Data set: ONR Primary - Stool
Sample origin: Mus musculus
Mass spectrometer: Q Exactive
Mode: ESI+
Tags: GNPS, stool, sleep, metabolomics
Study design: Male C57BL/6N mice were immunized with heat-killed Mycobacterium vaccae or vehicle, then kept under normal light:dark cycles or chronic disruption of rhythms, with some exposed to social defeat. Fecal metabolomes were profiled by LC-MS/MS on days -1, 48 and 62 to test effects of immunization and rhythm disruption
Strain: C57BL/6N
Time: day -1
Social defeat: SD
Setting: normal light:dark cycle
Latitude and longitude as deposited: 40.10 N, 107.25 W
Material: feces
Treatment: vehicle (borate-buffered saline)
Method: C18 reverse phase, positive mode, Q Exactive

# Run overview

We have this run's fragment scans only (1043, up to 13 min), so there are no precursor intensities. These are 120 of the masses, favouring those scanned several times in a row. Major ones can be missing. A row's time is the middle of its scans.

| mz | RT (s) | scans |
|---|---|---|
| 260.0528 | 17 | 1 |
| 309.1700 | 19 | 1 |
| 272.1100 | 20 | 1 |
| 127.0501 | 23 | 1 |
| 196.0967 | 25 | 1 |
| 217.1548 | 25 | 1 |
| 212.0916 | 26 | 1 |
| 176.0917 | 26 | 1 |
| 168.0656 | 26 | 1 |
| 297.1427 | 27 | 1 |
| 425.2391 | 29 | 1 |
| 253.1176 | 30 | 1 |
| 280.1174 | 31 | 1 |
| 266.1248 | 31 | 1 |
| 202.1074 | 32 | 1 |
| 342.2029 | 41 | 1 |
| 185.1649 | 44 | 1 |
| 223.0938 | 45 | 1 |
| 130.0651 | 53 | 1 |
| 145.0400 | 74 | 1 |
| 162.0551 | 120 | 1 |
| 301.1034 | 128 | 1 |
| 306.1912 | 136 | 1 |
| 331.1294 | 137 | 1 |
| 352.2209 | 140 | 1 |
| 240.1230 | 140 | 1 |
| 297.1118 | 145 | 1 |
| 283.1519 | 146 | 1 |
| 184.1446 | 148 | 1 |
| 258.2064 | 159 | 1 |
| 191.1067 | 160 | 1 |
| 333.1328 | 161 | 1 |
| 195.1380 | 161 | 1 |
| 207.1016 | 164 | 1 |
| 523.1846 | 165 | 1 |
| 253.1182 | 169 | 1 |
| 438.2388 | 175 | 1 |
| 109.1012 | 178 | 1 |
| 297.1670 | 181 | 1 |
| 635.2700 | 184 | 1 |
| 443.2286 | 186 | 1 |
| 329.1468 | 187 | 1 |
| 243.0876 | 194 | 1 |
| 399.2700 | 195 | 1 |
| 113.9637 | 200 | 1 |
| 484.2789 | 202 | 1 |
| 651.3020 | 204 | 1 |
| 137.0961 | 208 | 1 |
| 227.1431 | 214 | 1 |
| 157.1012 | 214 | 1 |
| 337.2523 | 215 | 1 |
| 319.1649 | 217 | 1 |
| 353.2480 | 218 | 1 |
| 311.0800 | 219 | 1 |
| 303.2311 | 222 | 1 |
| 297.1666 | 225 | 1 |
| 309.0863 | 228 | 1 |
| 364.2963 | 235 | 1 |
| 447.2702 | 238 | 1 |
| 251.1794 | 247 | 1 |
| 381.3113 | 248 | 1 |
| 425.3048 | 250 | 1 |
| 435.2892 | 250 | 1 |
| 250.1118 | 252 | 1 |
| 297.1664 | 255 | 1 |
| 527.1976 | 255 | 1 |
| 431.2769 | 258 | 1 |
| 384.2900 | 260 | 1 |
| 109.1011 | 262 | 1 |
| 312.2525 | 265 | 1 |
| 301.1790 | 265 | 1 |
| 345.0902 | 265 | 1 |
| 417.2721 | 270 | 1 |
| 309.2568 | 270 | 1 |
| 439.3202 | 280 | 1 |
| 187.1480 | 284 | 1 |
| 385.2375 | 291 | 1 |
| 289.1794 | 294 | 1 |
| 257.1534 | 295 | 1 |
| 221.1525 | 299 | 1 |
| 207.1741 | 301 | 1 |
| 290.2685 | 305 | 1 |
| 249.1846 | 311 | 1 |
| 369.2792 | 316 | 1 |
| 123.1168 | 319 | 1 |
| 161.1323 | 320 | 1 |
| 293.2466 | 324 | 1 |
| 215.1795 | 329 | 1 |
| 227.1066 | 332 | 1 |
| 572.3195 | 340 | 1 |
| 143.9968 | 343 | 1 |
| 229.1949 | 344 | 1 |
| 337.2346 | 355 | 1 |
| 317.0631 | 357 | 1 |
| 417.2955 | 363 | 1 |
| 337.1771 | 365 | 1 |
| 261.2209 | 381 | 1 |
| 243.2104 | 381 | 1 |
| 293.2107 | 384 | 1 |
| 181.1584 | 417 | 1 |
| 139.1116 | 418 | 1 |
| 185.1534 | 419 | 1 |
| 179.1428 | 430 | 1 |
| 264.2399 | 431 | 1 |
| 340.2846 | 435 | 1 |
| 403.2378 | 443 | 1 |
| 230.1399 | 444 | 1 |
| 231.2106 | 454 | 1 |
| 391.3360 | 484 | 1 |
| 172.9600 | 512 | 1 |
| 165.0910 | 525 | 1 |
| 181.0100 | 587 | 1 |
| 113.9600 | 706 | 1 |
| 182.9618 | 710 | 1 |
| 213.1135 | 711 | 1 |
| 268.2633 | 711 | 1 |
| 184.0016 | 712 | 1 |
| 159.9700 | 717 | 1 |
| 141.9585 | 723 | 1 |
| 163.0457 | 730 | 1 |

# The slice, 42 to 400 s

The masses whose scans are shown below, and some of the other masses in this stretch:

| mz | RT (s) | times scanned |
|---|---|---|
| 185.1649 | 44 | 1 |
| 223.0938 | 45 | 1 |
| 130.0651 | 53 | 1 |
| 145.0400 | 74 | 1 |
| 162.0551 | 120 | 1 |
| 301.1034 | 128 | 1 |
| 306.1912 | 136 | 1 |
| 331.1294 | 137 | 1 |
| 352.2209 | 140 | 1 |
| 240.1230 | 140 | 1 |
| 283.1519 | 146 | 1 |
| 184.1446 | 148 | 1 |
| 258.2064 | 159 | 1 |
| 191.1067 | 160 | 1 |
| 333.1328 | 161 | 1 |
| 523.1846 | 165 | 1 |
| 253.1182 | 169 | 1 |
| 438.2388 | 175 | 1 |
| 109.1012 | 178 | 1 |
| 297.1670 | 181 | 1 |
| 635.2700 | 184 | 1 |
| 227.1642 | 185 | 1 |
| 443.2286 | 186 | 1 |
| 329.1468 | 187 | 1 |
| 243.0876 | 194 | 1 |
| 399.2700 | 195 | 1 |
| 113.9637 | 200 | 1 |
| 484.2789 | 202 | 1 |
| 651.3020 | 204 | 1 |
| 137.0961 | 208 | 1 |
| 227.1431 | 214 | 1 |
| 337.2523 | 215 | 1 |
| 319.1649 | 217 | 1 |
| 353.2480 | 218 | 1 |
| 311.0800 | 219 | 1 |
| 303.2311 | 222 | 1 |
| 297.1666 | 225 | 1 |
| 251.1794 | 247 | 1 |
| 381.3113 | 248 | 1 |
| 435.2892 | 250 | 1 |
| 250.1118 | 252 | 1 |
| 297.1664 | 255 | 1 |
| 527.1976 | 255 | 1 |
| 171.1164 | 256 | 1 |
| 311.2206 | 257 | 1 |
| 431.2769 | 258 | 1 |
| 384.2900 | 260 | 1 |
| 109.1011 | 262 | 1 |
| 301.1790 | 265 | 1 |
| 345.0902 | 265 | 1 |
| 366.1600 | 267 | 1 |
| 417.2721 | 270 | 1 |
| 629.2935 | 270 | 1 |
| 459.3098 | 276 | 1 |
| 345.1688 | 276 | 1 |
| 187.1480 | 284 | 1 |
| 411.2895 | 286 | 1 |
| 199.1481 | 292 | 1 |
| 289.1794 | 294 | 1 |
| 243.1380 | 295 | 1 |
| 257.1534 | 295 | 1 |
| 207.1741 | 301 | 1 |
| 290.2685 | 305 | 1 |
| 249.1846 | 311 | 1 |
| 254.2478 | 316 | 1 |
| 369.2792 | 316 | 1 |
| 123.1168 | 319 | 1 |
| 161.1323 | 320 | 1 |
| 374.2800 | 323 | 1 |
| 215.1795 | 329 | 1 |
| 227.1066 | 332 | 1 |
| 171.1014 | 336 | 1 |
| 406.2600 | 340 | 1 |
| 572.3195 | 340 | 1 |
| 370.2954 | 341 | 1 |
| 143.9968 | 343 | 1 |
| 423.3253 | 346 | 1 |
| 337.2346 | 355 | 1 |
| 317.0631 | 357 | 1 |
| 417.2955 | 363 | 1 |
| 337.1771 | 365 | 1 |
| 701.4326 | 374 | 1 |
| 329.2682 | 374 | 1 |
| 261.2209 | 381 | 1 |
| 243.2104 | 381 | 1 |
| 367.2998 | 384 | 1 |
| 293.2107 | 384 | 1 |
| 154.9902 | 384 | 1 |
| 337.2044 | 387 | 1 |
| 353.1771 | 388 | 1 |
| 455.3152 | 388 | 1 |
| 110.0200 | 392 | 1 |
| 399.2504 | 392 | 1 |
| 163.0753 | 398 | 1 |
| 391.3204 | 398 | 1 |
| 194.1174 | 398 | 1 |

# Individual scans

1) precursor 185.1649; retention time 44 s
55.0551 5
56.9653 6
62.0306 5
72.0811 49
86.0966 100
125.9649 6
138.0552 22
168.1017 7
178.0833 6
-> The ion is C10H21N2O+. Class: Carboxylic acids and derivatives. A better scan would help confirm this.
Peak assignments: 86.0966 C5H12N+ (loss of C5H9NO); 72.0811 C4H10N+; 55.0551 C4H7+

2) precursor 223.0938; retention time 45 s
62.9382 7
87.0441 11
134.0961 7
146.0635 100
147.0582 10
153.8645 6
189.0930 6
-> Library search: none. No formula scored well. Small ions: 87.0441 C4H7O2+.

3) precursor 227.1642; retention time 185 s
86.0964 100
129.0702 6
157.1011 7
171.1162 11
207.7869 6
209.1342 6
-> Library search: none. No formula scored well.

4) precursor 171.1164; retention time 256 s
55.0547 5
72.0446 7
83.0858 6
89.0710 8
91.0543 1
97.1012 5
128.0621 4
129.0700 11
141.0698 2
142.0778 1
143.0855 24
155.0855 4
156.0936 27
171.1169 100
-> The ion is C13H15+.
Peak assignments: 171.1169 C13H15+ (precursor); 156.0936 C12H12+•; 155.0855 C12H11+ (loss of CH4); 143.0855 C11H11+ (loss of C2H4); 141.0698 C11H9+ (loss of C2H6); 129.0700 C10H9+ (loss of C3H6); 128.0621 C10H8+•; 91.0543 C7H7+ (loss of C6H8); 83.0858 C6H11+ (loss of C7H4); 55.0547 C4H7+

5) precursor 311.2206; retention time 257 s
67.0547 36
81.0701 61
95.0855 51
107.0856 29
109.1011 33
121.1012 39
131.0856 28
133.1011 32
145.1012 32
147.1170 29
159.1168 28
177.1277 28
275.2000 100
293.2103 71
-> The ion is C18H31O4+. Class: Fatty Acyls.
Peak assignments: 293.2103 C18H29O3+ (loss of H2O); 275.2000 C18H27O2+ (loss of 2 H2O); 177.1277 C12H17O+; 159.1168 C12H15+; 147.1170 C11H15+; 145.1012 C11H13+; 133.1011 C10H13+; 131.0856 C10H11+; 121.1012 C9H13+; 109.1011 C8H13+; 107.0856 C8H11+; 95.0855 C7H11+; 81.0701 C6H9+; 67.0547 C5H7+

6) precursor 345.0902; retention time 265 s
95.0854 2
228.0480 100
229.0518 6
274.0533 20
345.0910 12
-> Formula C17H16N2O4S ([M+H]+), rings plus double bonds: 11. No structure assigned.
Peak assignments: 345.0910 C17H17N2O4S+ (precursor); 274.0533 C14H12NO3S+ (loss of C3H5NO); 228.0480 C13H10NOS+

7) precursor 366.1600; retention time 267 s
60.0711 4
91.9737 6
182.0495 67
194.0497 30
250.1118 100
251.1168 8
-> C16H24N5O3S+; most likely C16H23N5O3S as [M+H]+. No structure assigned. Class: Purine nucleosides.
Peak assignments: 250.1118 C11H16N5S+; 194.0497 C7H8N5S+; 182.0495 C6H8N5S+
Ranked candidates for C16H23N5O3S [M+H]+: 0.19 CSc1nc(NCC=C(C)C)c2ncn(C3CC(O)C(CO)O3)c2n1 (in silico); 0.81 something else

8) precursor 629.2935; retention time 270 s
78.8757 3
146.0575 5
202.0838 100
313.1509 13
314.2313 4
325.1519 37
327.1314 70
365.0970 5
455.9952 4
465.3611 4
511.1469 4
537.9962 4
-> C33H42N4NaO7+; most likely C33H42N4O7 as [M+Na]+. No structure assigned. Class: Tetrapyrroles and derivatives. A better scan would help confirm this.
Peak assignments: 327.1314 C16H20N2NaO4+; 313.1509 C13H21N4O5+; 202.0838 C10H13NNaO2+; 146.0575 C7H9NNaO+

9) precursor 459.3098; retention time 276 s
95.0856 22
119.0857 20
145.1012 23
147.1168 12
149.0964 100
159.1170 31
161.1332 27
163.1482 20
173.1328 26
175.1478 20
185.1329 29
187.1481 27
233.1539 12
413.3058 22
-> The ion is C28H43O5+.
Peak assignments: 413.3058 C27H41O3+ (loss of CH2O2); 233.1539 C15H21O2+; 187.1481 C14H19+; 185.1329 C14H17+; 175.1478 C13H19+; 173.1328 C13H17+; 163.1482 C12H19+; 161.1332 C12H17+; 159.1170 C12H15+; 149.0964 C10H13O+; 147.1168 C11H15+; 145.1012 C11H13+; 119.0857 C9H11+; 95.0856 C7H11+

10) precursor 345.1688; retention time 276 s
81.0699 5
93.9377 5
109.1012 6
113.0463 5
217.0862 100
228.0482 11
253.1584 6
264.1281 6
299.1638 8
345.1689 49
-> The ion is C20H25O5+.
Peak assignments: 345.1689 C20H25O5+ (precursor); 299.1638 C19H23O3+ (loss of CH2O2); 253.1584 C18H21O+ (loss of C2H4O4); 217.0862 C13H13O3+; 109.1012 C8H13+; 81.0699 C6H9+

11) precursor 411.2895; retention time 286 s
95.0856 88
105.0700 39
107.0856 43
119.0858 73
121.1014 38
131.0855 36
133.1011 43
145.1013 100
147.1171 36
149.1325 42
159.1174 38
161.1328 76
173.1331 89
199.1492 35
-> Tentative composition C27H39O3+.
Peak assignments: 199.1492 C15H19+; 173.1331 C13H17+; 161.1328 C12H17+; 159.1174 C12H15+; 149.1325 C11H17+; 147.1171 C11H15+; 145.1013 C11H13+; 133.1011 C10H13+; 131.0855 C10H11+; 121.1014 C9H13+; 119.0858 C9H11+; 107.0856 C8H11+; 105.0700 C8H9+; 95.0856 C7H11+

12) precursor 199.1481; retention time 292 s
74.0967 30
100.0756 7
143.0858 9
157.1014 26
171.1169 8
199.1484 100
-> The ion is C15H19+.
Peak assignments: 199.1484 C15H19+ (precursor); 171.1169 C13H15+ (loss of C2H4); 157.1014 C12H13+ (loss of C3H6); 143.0858 C11H11+ (loss of C4H8)

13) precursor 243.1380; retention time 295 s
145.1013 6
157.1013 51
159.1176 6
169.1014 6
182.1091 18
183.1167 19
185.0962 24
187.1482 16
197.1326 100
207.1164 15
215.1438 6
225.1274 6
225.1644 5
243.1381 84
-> The ion is C16H19O2+.
Peak assignments: 243.1381 C16H19O2+ (precursor); 225.1274 C16H17O+ (loss of H2O); 215.1438 C15H19O+ (loss of CO); 207.1164 C16H15+ (loss of 2 H2O); 197.1326 C15H17+ (loss of CH2O2); 187.1482 C14H19+ (loss of C2O2); 185.0962 C13H13O+ (loss of C3H6O); 183.1167 C14H15+ (loss of C2H4O2); 182.1091 C14H14+•; 169.1014 C13H13+ (loss of C3H6O2); 159.1176 C12H15+ (loss of C4H4O2); 157.1013 C12H13+ (loss of C4H6O2); 145.1013 C11H13+ (loss of C5H6O2)

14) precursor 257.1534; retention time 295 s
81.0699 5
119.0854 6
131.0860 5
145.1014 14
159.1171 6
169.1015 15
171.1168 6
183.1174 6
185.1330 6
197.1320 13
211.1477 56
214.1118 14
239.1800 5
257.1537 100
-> The ion is C17H21O2+.
Peak assignments: 257.1537 C17H21O2+ (precursor); 211.1477 C16H19+ (loss of CH2O2); 197.1320 C15H17+ (loss of C2H4O2); 185.1330 C14H17+ (loss of C3H4O2); 183.1174 C14H15+ (loss of C3H6O2); 171.1168 C13H15+ (loss of C4H6O2); 169.1015 C13H13+ (loss of C4H8O2); 159.1171 C12H15+ (loss of C5H6O2); 145.1014 C11H13+; 131.0860 C10H11+; 119.0854 C9H11+; 81.0699 C6H9+

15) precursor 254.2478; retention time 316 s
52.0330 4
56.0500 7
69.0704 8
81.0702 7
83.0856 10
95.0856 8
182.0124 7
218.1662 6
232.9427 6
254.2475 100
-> C16H32NO+; most likely C16H31NO as [M+H]+. No structure assigned.
Peak assignments: 254.2475 C16H32NO+ (precursor); 95.0856 C7H11+; 83.0856 C6H11+; 81.0702 C6H9+; 69.0704 C5H9+; 56.0500 C3H6N+

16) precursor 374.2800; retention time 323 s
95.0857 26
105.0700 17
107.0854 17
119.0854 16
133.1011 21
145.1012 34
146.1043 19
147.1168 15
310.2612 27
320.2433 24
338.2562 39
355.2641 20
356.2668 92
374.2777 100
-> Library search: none. No formula scored well. Small ions: 147.1168 C11H15+, 145.1012 C11H13+, 133.1011 C10H13+, 119.0854 C9H11+, 107.0854 C8H11+, 105.0700 C8H9+, 95.0857 C7H11+.

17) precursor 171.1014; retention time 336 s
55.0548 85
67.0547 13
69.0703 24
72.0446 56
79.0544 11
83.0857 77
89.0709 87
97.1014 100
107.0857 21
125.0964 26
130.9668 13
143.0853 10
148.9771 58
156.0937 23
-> The ion is C9H15O3+. Class: Lactones.
Peak assignments: 125.0964 C8H13O+ (loss of CH2O2); 107.0857 C8H11+ (loss of CH2O2 + H2O); 97.1014 C7H13+ (loss of C2H2O3); 83.0857 C6H11+ (loss of C3H4O3); 79.0544 C6H7+ (loss of C3H8O3); 69.0703 C5H9+; 67.0547 C5H7+; 55.0548 C4H7+

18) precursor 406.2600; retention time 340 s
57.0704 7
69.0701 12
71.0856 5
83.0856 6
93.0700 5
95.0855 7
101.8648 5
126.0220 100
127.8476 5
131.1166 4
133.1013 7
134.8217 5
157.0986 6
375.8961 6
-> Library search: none. No formula scored well. Small ions: 133.1013 C10H13+, 95.0855 C7H11+, 83.0856 C6H11+, 71.0856 C5H11+, 69.0701 C5H9+, 57.0704 C4H9+.

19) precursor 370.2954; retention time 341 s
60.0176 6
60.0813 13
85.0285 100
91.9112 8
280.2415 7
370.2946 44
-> The ion is C21H40NO4+.
Peak assignments: 370.2946 C21H40NO4+ (precursor); 85.0285 C4H5O2+; 60.0813 C3H10N+

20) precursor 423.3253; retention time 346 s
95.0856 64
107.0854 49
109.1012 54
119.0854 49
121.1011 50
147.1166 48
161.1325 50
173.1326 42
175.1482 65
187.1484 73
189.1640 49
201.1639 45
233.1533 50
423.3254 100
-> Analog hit: Ursolic acid | CC1CCC2(C(=O)O)CCC3(C)C(=CCC4C5(C)CCC(O)C(C)(C)C5CCC43C)C2C1C | [M+H-H2O]+ | delta -16.0313 | -CH4. Ion formula C29H43O2+. Treat the relationship as a lead only.
Peak assignments: 423.3254 C29H43O2+ (precursor); 233.1533 C15H21O2+; 201.1639 C15H21+; 189.1640 C14H21+; 187.1484 C14H19+; 175.1482 C13H19+; 173.1326 C13H17+; 161.1325 C12H17+; 147.1166 C11H15+; 121.1011 C9H13+; 119.0854 C9H11+; 109.1012 C8H13+; 107.0854 C8H11+; 95.0856 C7H11+

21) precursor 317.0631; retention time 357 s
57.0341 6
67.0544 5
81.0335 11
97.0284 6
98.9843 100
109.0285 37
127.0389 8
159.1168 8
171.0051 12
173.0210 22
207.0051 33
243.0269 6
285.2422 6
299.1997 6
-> The ion is C9H18O10P+.
Peak assignments: 243.0269 C6H12O8P+ (loss of C3H6O2); 207.0051 C6H8O6P+; 173.0210 C3H10O6P+; 171.0051 C3H8O6P+; 127.0389 C6H7O3+; 109.0285 C6H5O2+; 98.9843 H4O4P+; 97.0284 C5H5O2+; 81.0335 C5H5O+; 67.0544 C5H7+; 57.0341 C3H5O+

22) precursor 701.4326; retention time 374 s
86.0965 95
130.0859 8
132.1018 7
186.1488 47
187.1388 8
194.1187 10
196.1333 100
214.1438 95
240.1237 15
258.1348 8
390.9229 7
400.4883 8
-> C34H61N4O11+; most likely C34H57N3O11 as [M+NH4]+. No structure assigned. Class: Peptidomimetics.
Peak assignments: 240.1237 C12H18NO4+; 214.1438 C11H20NO3+; 196.1333 C11H18NO2+; 186.1488 C10H20NO2+; 132.1018 C6H14NO2+; 130.0859 C6H12NO2+; 86.0965 C5H12N+
Ranked candidates for C34H57N3O11 [M+NH4]+: 0.06 CCC(C(=O)O)C1C(=O)OC(C(C)C)C(=O)N(C)C(C(C)C)C(=O)OC(C(C)C)C(=O)N(C)C(C(C)C)C(=O)OC(C(C)C)C(=O)N1C (in silico); 0.04 CC(C)C1OC(=O)C(C(C)C)N(C)C(=O)C(C(C)C)OC(=O)C(C(C)CC(=O)O)N(C)C(=O)C(C(C)C)OC(=O)C(C(C)C)N(C)C1=O (in silico); 0.03 CCC(C(=O)O)C1OC(=O)C(C(C)C)N(C)C(=O)C(C(C)C)OC(=O)C(C(C)C)N(C)C(=O)C(C(C)C)OC(=O)C(C(C)C)N(C)C1=O (in silico); 0.87 something else

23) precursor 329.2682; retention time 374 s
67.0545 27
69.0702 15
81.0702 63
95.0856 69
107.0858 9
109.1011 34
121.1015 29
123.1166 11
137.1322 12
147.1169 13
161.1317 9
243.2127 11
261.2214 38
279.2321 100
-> The ion is C19H37O4+.
Peak assignments: 279.2321 C18H31O2+; 261.2214 C18H29O+; 161.1317 C12H17+; 147.1169 C11H15+; 137.1322 C10H17+; 123.1166 C9H15+; 121.1015 C9H13+; 109.1011 C8H13+; 107.0858 C8H11+; 95.0856 C7H11+; 81.0702 C6H9+; 69.0702 C5H9+; 67.0545 C5H7+

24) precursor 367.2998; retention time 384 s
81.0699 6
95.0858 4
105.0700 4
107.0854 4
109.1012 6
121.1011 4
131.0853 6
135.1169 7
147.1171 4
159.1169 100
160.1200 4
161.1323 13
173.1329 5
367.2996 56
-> Tentative composition C26H39O+.
Peak assignments: 367.2996 C26H39O+ (precursor); 173.1329 C13H17+; 161.1323 C12H17+; 159.1169 C12H15+; 135.1169 C10H15+; 131.0853 C10H11+; 109.1012 C8H13+; 107.0854 C8H11+; 105.0700 C8H9+; 81.0699 C6H9+
Ranked candidates for C26H38O [M+H]+: 0.19 Cc1ccc(C2CCC3C4CCC5CC(O)CCC5(C)C4CCC23C)cc1; 0.07 Cc1cccc(C2CCC3C4CCC5CC(O)CCC5(C)C4CCC23C)c1; 0.74 something else

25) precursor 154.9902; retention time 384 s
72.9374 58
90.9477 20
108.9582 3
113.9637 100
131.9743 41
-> Likely inorganic or metal-containing ion.

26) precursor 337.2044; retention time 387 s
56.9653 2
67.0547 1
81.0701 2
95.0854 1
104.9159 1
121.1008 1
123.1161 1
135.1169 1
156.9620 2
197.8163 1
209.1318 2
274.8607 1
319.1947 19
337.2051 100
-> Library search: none. Ranked ion formulas (unconfirmed): C17H29N4OS+, score 0.42. Mass differences fit H2O to 319.1947. Small ions: 135.1169 C10H15+, 121.1008 C9H13+, 95.0854 C7H11+, 81.0701 C6H9+, 67.0547 C5H7+.

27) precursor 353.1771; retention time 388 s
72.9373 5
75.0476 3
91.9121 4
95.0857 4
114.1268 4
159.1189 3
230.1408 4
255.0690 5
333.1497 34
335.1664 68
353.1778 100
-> Tentative composition C20H22FN4O+.
Peak assignments: 353.1778 C20H22FN4O+ (precursor); 335.1664 C20H20FN4+ (loss of H2O); 159.1189 C9H16FO+; 114.1268 C7H16N+; 95.0857 C7H11+

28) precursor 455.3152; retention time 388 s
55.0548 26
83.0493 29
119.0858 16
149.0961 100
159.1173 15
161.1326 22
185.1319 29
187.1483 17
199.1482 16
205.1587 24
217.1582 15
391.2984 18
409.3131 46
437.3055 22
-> C29H43O4+; most likely C29H42O4 as [M+H]+. No structure assigned.
Peak assignments: 437.3055 C29H41O3+ (loss of H2O); 391.2984 C28H39O+ (loss of CH2O2 + H2O); 217.1582 C15H21O+; 205.1587 C14H21O+; 199.1482 C15H19+; 187.1483 C14H19+; 185.1319 C14H17+; 161.1326 C12H17+; 159.1173 C12H15+; 149.0961 C10H13O+; 119.0858 C9H11+; 83.0493 C5H7O+; 55.0548 C4H7+

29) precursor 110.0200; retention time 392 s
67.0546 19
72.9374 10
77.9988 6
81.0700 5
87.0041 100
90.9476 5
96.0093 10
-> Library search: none. No formula scored well.

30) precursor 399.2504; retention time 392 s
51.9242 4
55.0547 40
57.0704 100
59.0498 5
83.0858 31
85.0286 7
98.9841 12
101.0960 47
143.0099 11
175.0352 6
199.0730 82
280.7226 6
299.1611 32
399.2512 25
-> The ion is C18H40O7P+. Class: Organic phosphoric acids and derivatives.
Peak assignments: 399.2512 C18H40O7P+ (precursor); 299.1611 C12H28O6P+; 199.0730 C6H16O5P+; 143.0099 C2H8O5P+; 101.0960 C6H13O+; 98.9841 H4O4P+; 85.0286 C4H5O2+; 83.0858 C6H11+; 59.0498 C3H7O+; 57.0704 C4H9+; 55.0547 C4H7+

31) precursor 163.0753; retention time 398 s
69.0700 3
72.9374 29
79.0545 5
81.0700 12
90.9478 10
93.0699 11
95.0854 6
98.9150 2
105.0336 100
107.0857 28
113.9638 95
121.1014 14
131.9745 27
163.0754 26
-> The ion is C10H11O2+.

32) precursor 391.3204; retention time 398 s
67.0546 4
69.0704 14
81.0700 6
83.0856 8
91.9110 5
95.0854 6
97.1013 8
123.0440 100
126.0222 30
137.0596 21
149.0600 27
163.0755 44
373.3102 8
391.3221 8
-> The ion is C25H43O3+. Class: Fatty Acyls.
Peak assignments: 391.3221 C25H43O3+ (precursor); 373.3102 C25H41O2+ (loss of H2O); 163.0755 C10H11O2+; 149.0600 C9H9O2+; 137.0596 C8H9O2+; 123.0440 C7H7O2+; 97.1013 C7H13+; 95.0854 C7H11+; 83.0856 C6H11+; 81.0700 C6H9+; 69.0704 C5H9+; 67.0546 C5H7+
Ranked candidates for C25H42O3 [M+H]+: 0.10 1-(3,5-dihydroxyphenyl)nonadecan-2-one, CCCCCCCCCCCCCCCCCC(=O)Cc1cc(O)cc(O)c1; 0.03 OCCCCCCCCCCC=CCCCCCCCc1cc(O)cc(O)c1 (in silico); 0.87 something else

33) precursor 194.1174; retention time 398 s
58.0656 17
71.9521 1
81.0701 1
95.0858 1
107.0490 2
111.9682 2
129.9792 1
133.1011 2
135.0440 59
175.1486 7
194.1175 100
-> Tentatively (4-carboxyphenyl)methyl-trimethylazanium, C[N+](C)(C)Cc1ccc(C(=O)O)cc1 (C11H16NO2, [M]+).
Peak assignments: 194.1175 C11H16NO2+ (precursor); 135.0440 C8H7O2+ (loss of C3H9N); 58.0656 C3H8N+
Ranked candidates for C11H16NO2 [M]+: 0.57 (4-carboxyphenyl)methyl-trimethylazanium, C[N+](C)(C)Cc1ccc(C(=O)O)cc1; 0.06 (3-carboxyphenyl)methyl-trimethylazanium, C[N+](C)(C)Cc1cccc(C(=O)O)c1; 0.37 something else

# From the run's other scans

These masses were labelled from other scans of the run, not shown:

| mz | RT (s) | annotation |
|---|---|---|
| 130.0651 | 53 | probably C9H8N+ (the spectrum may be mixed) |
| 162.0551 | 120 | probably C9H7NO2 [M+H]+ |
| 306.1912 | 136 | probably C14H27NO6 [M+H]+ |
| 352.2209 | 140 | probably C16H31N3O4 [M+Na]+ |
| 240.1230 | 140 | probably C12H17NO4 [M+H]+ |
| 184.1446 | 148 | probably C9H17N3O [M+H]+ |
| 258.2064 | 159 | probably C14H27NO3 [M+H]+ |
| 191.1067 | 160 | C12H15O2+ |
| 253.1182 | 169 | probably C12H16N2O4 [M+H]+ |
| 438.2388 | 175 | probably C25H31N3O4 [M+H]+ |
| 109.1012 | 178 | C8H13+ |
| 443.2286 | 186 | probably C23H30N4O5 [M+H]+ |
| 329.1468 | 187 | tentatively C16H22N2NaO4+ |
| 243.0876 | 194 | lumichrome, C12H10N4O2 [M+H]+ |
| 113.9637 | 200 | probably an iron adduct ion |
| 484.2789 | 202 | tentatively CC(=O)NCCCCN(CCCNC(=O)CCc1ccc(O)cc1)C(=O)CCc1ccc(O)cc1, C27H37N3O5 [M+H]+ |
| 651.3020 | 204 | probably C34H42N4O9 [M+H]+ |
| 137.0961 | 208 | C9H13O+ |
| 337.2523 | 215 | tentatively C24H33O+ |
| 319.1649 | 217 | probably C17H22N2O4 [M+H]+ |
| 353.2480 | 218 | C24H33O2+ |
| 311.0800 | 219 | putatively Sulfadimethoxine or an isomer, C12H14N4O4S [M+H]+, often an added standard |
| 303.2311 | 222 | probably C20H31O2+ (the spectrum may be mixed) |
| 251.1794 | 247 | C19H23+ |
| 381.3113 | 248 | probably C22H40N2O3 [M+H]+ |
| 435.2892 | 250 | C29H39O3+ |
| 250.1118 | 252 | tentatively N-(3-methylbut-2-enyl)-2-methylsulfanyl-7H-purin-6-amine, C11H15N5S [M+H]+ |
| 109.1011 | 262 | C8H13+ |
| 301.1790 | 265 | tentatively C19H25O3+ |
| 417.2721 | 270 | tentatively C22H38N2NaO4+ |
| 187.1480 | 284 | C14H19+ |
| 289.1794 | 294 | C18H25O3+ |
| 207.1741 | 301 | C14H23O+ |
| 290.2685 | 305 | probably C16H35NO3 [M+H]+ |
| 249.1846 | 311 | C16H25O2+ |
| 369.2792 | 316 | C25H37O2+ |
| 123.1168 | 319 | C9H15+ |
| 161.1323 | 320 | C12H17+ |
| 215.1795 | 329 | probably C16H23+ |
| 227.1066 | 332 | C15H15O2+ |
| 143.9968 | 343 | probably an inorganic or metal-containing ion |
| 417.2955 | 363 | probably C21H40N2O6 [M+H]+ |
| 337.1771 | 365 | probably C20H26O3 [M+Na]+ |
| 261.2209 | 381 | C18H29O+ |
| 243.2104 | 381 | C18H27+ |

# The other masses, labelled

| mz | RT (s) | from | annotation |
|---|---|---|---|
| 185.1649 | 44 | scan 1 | probably C10H21N2O+ |
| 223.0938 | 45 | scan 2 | unknown |
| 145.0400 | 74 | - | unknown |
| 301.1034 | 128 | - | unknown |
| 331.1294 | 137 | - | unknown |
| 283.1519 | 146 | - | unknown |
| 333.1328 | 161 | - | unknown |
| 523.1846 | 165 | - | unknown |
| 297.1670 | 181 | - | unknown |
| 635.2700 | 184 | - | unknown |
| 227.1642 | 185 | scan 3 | unknown |
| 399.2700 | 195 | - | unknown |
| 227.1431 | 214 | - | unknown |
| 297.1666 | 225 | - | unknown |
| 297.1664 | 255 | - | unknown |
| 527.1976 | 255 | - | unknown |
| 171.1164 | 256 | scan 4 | C13H15+ |
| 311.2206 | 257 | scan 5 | C18H31O4+ |
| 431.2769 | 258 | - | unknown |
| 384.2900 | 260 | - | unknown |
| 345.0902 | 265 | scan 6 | probably C17H16N2O4S [M+H]+ |
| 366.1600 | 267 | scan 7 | probably C16H23N5O3S [M+H]+ |
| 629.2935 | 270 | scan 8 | probably C33H42N4O7 [M+Na]+ |
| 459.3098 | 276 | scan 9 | C28H43O5+ |
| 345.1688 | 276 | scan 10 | C20H25O5+ |
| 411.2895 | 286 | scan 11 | tentatively C27H39O3+ |
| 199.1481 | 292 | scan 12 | C15H19+ |
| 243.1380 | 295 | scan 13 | C16H19O2+ |
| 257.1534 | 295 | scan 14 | C17H21O2+ |
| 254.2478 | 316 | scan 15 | probably C16H31NO [M+H]+ |
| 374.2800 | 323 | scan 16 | unknown |
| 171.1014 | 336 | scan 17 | C9H15O3+ |
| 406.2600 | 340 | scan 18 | unknown |
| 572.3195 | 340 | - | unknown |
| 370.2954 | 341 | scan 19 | C21H40NO4+ |
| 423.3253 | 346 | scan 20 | C29H43O2+ |
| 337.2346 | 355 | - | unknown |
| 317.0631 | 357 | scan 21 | C9H18O10P+ |
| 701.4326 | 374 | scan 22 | probably C34H57N3O11 [M+NH4]+ |
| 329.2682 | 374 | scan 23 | C19H37O4+ |
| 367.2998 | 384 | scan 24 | tentatively C26H39O+ |
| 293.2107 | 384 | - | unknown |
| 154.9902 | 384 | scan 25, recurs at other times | probably an inorganic or metal-containing ion (perhaps background, or a peak's tail) |
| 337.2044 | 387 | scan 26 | unknown |
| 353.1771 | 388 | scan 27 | tentatively C20H22FN4O+ |
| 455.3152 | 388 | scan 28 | probably C29H42O4 [M+H]+ |
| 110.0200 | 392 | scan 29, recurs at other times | unknown (perhaps background, or a peak's tail) |
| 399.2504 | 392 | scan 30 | C18H40O7P+ |
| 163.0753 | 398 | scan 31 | probably C10H11O2+ |
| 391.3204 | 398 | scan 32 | C25H43O3+ |
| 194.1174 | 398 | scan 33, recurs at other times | tentatively (4-carboxyphenyl)methyl-trimethylazanium, C11H16NO2 [M]+, usually a lab contaminant (perhaps background, or a peak's tail) |